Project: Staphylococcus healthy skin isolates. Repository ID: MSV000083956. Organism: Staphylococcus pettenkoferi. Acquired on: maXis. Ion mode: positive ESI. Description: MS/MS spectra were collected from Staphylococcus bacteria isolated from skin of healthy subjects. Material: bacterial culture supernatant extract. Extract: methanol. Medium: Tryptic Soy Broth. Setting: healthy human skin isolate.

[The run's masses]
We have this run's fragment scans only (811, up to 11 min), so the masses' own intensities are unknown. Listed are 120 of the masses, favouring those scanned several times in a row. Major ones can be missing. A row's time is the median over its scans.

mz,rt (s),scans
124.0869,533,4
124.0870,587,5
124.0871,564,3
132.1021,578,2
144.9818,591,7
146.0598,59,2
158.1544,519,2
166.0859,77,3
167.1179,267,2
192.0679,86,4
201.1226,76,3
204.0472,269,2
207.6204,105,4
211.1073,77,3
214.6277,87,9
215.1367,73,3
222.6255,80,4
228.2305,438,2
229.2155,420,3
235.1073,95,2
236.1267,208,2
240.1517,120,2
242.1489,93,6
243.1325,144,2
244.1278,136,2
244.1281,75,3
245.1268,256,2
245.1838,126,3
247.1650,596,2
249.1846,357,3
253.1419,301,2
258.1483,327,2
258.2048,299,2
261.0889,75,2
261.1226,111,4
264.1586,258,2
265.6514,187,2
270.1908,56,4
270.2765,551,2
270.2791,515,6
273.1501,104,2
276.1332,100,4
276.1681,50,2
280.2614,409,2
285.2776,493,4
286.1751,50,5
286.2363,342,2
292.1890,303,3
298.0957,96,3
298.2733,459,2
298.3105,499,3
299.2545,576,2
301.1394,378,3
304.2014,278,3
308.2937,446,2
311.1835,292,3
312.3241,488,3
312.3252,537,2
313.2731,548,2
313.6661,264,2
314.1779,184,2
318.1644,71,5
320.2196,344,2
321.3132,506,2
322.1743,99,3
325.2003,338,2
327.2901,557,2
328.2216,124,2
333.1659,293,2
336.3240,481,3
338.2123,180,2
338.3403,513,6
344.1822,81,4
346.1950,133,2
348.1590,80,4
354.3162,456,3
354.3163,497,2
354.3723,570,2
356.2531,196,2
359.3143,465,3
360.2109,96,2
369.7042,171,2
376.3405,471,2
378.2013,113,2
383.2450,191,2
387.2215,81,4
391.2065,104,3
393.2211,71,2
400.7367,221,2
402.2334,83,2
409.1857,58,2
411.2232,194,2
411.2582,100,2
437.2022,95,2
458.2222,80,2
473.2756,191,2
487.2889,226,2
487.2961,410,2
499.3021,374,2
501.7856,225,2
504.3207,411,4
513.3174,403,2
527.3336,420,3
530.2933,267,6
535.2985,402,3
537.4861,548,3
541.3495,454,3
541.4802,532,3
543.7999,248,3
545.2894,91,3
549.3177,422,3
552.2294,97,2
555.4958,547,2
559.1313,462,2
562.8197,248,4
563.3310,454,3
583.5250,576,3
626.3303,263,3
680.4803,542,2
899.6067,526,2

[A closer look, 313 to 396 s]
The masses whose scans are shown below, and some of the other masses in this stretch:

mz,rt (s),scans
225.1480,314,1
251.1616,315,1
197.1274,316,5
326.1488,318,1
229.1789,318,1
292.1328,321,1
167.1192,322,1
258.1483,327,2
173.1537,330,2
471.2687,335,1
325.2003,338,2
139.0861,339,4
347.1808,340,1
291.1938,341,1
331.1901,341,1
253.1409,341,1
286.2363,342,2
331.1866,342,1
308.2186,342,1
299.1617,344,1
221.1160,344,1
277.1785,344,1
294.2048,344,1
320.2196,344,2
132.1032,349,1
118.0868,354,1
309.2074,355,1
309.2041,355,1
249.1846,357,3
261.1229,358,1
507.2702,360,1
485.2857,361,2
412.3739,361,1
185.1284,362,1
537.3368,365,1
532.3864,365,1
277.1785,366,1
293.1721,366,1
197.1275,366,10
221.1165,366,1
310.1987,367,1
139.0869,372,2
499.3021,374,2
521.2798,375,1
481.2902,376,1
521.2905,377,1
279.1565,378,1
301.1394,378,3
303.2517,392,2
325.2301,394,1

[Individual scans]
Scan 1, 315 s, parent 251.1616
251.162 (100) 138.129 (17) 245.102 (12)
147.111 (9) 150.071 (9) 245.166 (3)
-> Best ion formula, uncertain: C15H23O3+. This scan alone may not settle the call.

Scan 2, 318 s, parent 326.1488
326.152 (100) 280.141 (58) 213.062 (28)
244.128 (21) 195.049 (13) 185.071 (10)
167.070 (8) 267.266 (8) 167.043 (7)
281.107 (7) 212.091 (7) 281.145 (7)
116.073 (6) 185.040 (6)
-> C18H20N3O3+; most likely C18H19N3O3 as [M+H]+. No structure assigned. This scan alone may not settle the call. (p = 0.78).
Peak formulas, by exact mass: 326.152 C18H20N3O3+ (precursor); 280.141 C17H18N3O+ (CH2O2 lost); 185.071 C11H9N2O+; 167.070 C9H11O3+; 167.043 C7H7N2O3+

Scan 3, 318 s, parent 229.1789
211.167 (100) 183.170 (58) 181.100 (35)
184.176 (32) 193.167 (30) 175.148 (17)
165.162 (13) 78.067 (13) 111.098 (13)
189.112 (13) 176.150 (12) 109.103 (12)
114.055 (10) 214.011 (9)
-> Best ion formula, uncertain: C13H25O3+.

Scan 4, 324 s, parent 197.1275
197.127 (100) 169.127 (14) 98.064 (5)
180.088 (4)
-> Best ion formula, uncertain: C10H17N2O2+. This scan alone may not settle the call.

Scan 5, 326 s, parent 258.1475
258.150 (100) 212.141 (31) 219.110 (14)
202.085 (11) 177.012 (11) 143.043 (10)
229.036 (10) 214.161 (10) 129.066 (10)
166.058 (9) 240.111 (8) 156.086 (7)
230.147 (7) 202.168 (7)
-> Best ion formula, uncertain: C16H20NO2+. This scan alone may not settle the call.

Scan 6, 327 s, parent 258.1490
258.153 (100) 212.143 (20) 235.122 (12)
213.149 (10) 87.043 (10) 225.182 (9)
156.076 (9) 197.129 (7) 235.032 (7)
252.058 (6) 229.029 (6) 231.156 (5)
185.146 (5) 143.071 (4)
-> Neutral losses: CH2O2 to 212.143. Low-mass fragments fit 87.043 C4H7O2+.

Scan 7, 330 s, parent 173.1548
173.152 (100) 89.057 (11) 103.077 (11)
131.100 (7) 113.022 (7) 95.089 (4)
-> Best ion formula, uncertain: C10H21O2+.

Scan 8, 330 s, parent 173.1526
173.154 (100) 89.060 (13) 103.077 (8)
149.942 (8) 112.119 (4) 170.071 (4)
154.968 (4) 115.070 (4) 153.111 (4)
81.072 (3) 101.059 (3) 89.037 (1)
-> C10H21O2+; most likely C10H20O2 as [M+H]+. No structure assigned.

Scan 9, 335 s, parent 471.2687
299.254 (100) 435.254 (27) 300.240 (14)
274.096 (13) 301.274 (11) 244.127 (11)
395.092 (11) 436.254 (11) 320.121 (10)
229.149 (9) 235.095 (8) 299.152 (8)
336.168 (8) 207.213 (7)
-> Best ion formula, uncertain: C21H44O9P+. This scan alone may not settle the call.

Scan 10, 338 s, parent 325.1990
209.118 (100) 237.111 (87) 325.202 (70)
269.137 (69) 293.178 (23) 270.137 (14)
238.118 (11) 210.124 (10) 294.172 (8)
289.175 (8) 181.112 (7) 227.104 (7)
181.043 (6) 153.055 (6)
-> C18H29O5+; most likely C18H28O5 as [M+H]+. No structure assigned. This scan alone may not settle the call. (p = 0.77).
Peak formulas, by exact mass: 325.202 C18H29O5+ (precursor); 269.137 C14H21O5+ (C4H8 lost); 237.111 C13H17O4+ (C5H12O lost); 209.118 C12H17O3+; 153.055 C8H9O3+

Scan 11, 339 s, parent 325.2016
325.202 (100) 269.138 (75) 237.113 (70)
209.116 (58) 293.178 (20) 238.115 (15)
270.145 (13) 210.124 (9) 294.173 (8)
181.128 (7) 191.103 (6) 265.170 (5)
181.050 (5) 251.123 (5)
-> C18H29O5+; most likely C18H28O5 as [M+H]+. No structure assigned. This scan alone may not settle the call. (p = 0.77).
Peak formulas, by exact mass: 325.202 C18H29O5+ (precursor); 269.138 C14H21O5+ (C4H8 lost); 237.113 C13H17O4+ (C5H12O lost); 209.116 C12H17O3+; 181.050 C9H9O4+

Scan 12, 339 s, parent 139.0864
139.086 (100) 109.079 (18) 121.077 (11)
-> Composition C7H11N2O+; not identified further. This scan alone may not settle the call.

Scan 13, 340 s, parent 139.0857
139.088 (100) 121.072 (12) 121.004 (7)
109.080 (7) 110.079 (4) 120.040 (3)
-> Best ion formula, uncertain: C7H11N2O+.

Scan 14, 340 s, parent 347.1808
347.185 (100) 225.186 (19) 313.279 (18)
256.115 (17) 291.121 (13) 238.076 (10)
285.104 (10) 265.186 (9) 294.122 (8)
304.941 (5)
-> Comes out with scan 10, and together they fit one molecule, C18H28O5, as [M+H]+ there and [M+Na]+ here. The ion is then C18H28NaO5+.

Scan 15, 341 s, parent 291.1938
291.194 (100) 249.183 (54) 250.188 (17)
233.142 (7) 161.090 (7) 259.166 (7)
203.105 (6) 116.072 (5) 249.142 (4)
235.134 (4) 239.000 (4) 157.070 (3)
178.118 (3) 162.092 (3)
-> Best ion formula, uncertain: C18H27O3+. (p = 0.89).
Possible structures for C18H26O3 [M+H]+ (probability): Octinoxate, CCCCC(CC)COC(=O)C=Cc1ccc(OC)cc1, p=0.11; COc1cc(C)c(OC(C)=O)c2c1C(C)CCC2C(C)C, p=0.06; not listed, p=0.83
Peak formulas, by exact mass: 291.194 C18H27O3+ (precursor); 259.166 C17H23O2+ (CH4O lost); 249.183 C16H25O2+ (C2H2O lost); 235.134 C14H19O3+ (C4H8 lost); 203.105 C13H15O2+ (C5H12O lost)

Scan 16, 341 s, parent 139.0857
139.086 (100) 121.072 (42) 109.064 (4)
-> Composition C7H11N2O+; not identified further. This scan alone may not settle the call.

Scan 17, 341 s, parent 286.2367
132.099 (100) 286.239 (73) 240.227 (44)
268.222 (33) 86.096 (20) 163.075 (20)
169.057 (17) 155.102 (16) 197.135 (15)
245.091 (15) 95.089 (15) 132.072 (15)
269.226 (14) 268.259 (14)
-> C16H32NO3+; most likely C16H31NO3 as [M+H]+. No structure assigned. Some main peaks are unassigned, so the spectrum may be mixed.

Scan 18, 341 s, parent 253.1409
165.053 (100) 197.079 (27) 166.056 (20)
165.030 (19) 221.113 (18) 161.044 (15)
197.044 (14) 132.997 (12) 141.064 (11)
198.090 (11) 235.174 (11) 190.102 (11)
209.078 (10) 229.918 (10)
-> C14H21O4+; most likely C14H20O4 as [M+H]+. No structure assigned. This scan alone may not settle the call. (p = 0.86).
Peak formulas, by exact mass: 197.079 C10H13O4+ (C4H8 lost); 165.053 C9H9O3+ (C5H12O lost)

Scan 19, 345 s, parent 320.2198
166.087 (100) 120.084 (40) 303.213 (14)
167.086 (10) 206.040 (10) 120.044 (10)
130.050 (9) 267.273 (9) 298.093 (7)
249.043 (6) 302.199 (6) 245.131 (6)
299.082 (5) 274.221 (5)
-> C19H30NO3+; most likely C19H29NO3 as [M+H]+. No structure assigned. This scan alone may not settle the call. (p = 0.84).
Possible structures for C19H29NO3 [M+H]+ (probability): Phe-C10:0, CCCCCCCCCC(=O)NC(Cc1ccccc1)C(=O)O, p=0.14; 2-(3,7-dimethyloctanoylamino)-3-phenylpropanoic acid, CC(C)CCCC(C)CC(=O)NC(Cc1ccccc1)C(=O)O, p=0.07; not listed, p=0.79
Peak formulas, by exact mass: 167.086 C13H11+; 166.087 C9H12NO2+; 130.050 C5H8NO3+; 120.044 C7H6NO+

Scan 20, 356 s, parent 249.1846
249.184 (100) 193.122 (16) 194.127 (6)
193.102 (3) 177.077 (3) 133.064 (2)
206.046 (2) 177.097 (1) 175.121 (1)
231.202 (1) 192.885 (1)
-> [M+H]+ of C16H24O2; best candidate, uncertain: 3',5'-Bis(tert-butyl)-4'-hydroxyacetophenone, CC(=O)c1cc(C(C)(C)C)c(O)c(C(C)(C)C)c1. This scan alone may not settle the call. (p = 0.62).
Possible structures for C16H24O2 [M+H]+ (probability): 3',5'-Bis(tert-butyl)-4'-hydroxyacetophenone, CC(=O)c1cc(C(C)(C)C)c(O)c(C(C)(C)C)c1, p=0.62; not listed, p=0.38
Peak formulas, by exact mass: 249.184 C16H25O2+ (precursor); 193.122 C12H17O2+ (C4H8 lost); 133.064 C9H9O+

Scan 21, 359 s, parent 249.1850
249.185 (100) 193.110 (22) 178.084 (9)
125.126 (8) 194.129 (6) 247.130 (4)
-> Best ion formula, uncertain: C16H25O2+. This scan alone may not settle the call.

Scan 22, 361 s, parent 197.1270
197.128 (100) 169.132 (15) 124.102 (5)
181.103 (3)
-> C10H17N2O2+; most likely C10H16N2O2 as [M+H]+. No structure assigned. This scan alone may not settle the call. (p = 0.74).
Peak formulas, by exact mass: 197.128 C10H17N2O2+ (precursor); 169.132 C9H17N2O+ (CO lost)

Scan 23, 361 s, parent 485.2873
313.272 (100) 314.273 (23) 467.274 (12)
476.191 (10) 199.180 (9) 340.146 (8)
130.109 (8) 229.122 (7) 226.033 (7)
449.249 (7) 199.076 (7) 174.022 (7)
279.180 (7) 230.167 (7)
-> Probably LPG 16:0, C22H45O9P, as [M+H]+. (p = 0.75).
Peak formulas, by exact mass: 467.274 C22H44O8P+ (H2O lost); 313.272 C19H37O3+; 279.180 C13H27O6+; 199.076 C13H11O2+

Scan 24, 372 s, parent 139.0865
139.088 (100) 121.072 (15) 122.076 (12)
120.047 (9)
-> Composition C7H11N2O+; not identified further. This scan alone may not settle the call.

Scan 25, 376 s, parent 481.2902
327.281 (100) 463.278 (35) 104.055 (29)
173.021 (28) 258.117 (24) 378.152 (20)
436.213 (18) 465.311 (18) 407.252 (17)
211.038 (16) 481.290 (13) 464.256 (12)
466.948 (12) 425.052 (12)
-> Tentatively the lipid LPG 17:0 (C23H47O9P, [M+H-H2O]+). Another ion of the same compound would help confirm this. (p = 0.56).
Peak formulas, by exact mass: 481.290 C23H46O8P+ (precursor); 463.278 C23H44O7P+ (H2O lost); 407.252 C20H40O6P+ (C3H6O2 lost)

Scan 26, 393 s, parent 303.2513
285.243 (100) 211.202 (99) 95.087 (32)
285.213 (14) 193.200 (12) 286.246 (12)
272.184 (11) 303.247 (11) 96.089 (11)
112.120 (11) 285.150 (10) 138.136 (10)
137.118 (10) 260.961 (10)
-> Composition C17H35O4+; not identified further. This scan alone may not settle the call. Some main peaks are unassigned, so the spectrum may be mixed.

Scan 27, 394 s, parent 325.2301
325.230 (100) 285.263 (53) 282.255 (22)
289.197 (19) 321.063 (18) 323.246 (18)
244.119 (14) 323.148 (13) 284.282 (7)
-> Best ion formula, uncertain: C17H34NaO4+. Another ion of the same compound would help confirm this. Some main peaks are unassigned, so the spectrum may be mixed.

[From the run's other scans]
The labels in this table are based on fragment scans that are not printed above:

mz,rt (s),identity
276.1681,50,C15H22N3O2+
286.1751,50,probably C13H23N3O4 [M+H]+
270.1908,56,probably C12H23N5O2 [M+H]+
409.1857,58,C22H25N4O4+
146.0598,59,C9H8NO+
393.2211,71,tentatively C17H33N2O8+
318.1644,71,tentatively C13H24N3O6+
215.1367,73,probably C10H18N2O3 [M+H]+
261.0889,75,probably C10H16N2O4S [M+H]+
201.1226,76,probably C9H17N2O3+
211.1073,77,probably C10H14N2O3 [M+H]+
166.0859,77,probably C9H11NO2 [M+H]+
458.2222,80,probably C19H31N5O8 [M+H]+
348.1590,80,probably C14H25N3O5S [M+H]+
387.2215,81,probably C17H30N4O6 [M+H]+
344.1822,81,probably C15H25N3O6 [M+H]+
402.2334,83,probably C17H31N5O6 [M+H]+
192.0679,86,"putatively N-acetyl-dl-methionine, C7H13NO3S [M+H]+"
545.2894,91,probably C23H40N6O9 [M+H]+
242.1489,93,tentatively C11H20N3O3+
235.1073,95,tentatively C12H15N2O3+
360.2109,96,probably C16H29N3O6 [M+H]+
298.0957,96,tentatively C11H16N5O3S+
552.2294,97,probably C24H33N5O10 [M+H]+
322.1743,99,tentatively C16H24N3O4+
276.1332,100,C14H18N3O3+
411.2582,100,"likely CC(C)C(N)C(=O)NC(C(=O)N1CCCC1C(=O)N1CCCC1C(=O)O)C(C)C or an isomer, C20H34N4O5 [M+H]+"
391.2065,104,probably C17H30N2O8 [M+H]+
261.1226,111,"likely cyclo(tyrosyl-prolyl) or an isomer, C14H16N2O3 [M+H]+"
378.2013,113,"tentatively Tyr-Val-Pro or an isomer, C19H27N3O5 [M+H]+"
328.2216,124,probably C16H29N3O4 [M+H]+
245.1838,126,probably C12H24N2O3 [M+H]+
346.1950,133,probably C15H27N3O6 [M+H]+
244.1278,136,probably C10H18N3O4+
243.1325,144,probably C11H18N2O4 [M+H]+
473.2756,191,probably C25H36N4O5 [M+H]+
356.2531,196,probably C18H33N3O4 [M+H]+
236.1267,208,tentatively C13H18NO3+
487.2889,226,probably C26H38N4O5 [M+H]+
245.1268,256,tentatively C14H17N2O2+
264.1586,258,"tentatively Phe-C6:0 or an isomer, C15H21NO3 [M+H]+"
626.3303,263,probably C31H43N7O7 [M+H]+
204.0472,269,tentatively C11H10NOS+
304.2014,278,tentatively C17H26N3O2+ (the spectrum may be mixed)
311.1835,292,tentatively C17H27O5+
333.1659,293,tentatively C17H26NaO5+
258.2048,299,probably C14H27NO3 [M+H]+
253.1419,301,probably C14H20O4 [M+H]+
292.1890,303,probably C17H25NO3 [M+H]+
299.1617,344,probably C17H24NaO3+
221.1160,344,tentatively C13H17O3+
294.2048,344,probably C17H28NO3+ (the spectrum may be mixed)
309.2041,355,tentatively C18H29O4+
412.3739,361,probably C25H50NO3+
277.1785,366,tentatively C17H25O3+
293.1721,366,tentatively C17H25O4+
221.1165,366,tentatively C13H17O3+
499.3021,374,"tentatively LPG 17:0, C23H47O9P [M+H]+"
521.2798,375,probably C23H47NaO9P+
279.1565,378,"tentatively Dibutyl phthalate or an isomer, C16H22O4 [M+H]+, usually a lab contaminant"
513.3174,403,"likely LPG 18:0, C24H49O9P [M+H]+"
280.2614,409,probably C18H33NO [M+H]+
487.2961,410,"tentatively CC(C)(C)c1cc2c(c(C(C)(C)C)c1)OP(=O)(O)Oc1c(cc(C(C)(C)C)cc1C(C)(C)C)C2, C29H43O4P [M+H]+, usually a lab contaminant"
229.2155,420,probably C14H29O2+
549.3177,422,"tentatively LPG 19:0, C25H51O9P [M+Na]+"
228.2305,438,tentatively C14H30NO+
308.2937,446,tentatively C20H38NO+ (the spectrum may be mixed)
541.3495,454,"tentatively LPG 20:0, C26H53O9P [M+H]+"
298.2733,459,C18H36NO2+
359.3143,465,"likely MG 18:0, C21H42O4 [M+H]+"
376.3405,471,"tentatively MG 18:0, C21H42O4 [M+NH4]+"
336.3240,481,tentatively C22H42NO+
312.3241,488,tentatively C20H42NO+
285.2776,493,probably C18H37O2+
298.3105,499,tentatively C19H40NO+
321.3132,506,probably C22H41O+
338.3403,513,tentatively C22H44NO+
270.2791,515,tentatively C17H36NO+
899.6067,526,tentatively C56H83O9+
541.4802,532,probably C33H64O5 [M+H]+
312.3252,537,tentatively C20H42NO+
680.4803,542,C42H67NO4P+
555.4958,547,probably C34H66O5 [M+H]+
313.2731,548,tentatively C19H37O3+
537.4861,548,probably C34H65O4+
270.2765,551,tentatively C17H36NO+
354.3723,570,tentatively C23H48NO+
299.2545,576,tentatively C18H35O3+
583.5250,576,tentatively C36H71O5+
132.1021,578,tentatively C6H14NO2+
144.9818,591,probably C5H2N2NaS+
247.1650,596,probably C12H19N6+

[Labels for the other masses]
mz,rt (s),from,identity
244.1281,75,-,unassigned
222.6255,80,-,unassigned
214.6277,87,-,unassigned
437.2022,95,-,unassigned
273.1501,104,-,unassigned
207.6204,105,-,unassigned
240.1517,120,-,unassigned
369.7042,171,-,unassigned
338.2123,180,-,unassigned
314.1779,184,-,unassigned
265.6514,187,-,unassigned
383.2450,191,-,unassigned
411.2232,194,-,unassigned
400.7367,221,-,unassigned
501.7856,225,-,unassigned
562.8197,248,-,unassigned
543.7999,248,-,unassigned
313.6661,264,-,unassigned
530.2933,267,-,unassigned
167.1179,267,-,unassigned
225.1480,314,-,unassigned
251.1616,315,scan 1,tentatively C15H23O3+
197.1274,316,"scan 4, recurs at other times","tentatively C10H17N2O2+ (perhaps background, or a peak's tail)"
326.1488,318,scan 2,probably C18H19N3O3 [M+H]+
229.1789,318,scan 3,tentatively C13H25O3+
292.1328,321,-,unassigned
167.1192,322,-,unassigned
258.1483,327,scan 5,tentatively C16H20NO2+
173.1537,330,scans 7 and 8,probably C10H20O2 [M+H]+
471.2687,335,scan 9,tentatively C21H44O9P+
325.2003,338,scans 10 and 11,probably C18H28O5 [M+H]+
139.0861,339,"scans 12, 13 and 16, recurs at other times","probably C7H11N2O+ (perhaps background, or a peak's tail)"
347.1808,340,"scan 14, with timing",probably [M+Na]+ of the molecule that gives 325.2003 (C18H28O5)
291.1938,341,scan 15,tentatively C18H27O3+
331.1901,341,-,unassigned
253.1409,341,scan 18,probably C14H20O4 [M+H]+
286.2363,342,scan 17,probably C16H31NO3 [M+H]+ (the spectrum may be mixed)
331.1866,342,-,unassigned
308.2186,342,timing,probably [M+Na]+ of the molecule that gives 286.2363 (C16H31NO3)
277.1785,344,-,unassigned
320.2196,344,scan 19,probably C19H29NO3 [M+H]+
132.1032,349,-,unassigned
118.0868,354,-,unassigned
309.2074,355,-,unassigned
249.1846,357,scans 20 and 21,"tentatively 3',5'-Bis(tert-butyl)-4'-hydroxyacetophenone, C16H24O2 [M+H]+, usually a lab contaminant"
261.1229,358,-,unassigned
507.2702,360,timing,probably [M+Na]+ of the molecule that gives 485.2857 (likely LPG 16:0)
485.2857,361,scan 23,"likely LPG 16:0, C22H45O9P [M+H]+"
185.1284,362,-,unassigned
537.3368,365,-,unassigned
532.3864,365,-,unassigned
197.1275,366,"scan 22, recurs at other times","probably C10H16N2O2 [M+H]+ (perhaps background, or a peak's tail)"
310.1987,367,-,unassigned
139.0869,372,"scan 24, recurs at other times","probably C7H11N2O+ (perhaps background, or a peak's tail)"
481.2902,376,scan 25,"tentatively LPG 17:0, C23H47O9P [M+H-H2O]+"
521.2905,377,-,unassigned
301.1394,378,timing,"probably [M+Na]+ of the molecule that gives 279.1565 (tentatively Dibutyl phthalate or an isomer), usually a lab contaminant"
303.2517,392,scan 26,probably C17H35O4+ (the spectrum may be mixed)
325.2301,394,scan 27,tentatively C17H34NaO4+ (the spectrum may be mixed)
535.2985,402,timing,probably [M+Na]+ of the molecule that gives 513.3174 (likely LPG 18:0)
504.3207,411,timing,"probably [M+NH4]+ of the molecule that gives 487.2961 (C29H43O4P), usually a lab contaminant"
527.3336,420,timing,probably [M+H]+ of the molecule that gives 549.3177 (tentatively LPG 19:0)
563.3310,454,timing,probably [M+Na]+ of the molecule that gives 541.3495 (tentatively LPG 20:0)
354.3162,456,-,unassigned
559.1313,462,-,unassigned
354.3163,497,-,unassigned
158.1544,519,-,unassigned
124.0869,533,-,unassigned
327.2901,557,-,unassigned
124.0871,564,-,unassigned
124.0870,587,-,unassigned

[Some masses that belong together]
- At 338 s, 2 masses probably come from one molecule, C18H28O5: 325.2003 [M+H]+ and 347.1808 [M+Na]+.
- At 342 s, 2 masses probably come from one molecule, C16H31NO3: 286.2363 [M+H]+ and 308.2186 [M+Na]+.
- At 361 s, 2 masses probably come from one molecule, likely LPG 16:0 (C22H45O9P): 485.2857 [M+H]+ and 507.2702 [M+Na]+.
- At 378 s, 2 masses probably come from one molecule, tentatively Dibutyl phthalate or an isomer (C16H22O4), usually a lab contaminant: 279.1565 [M+H]+ and 301.1394 [M+Na]+.
- At 403 s, 2 masses probably come from one molecule, likely LPG 18:0 (C24H49O9P): 513.3174 [M+H]+ and 535.2985 [M+Na]+.
- At 410 s, 2 masses probably come from one molecule, tentatively CC(C)(C)c1cc2c(c(C(C)(C)C)c1)OP(=O)(O)Oc1c(cc(C(C)(C)C)cc1C(C)(C)C)C2 (C29H43O4P), usually a lab contaminant: 487.2961 [M+H]+ and 504.3207 [M+NH4]+.
- At 422 s, 2 masses probably come from one molecule, tentatively LPG 19:0 (C25H51O9P): 549.3177 [M+Na]+ and 527.3336 [M+H]+.
- At 454 s, 2 masses probably come from one molecule, tentatively LPG 20:0 (C26H53O9P): 541.3495 [M+H]+ and 563.3310 [M+Na]+.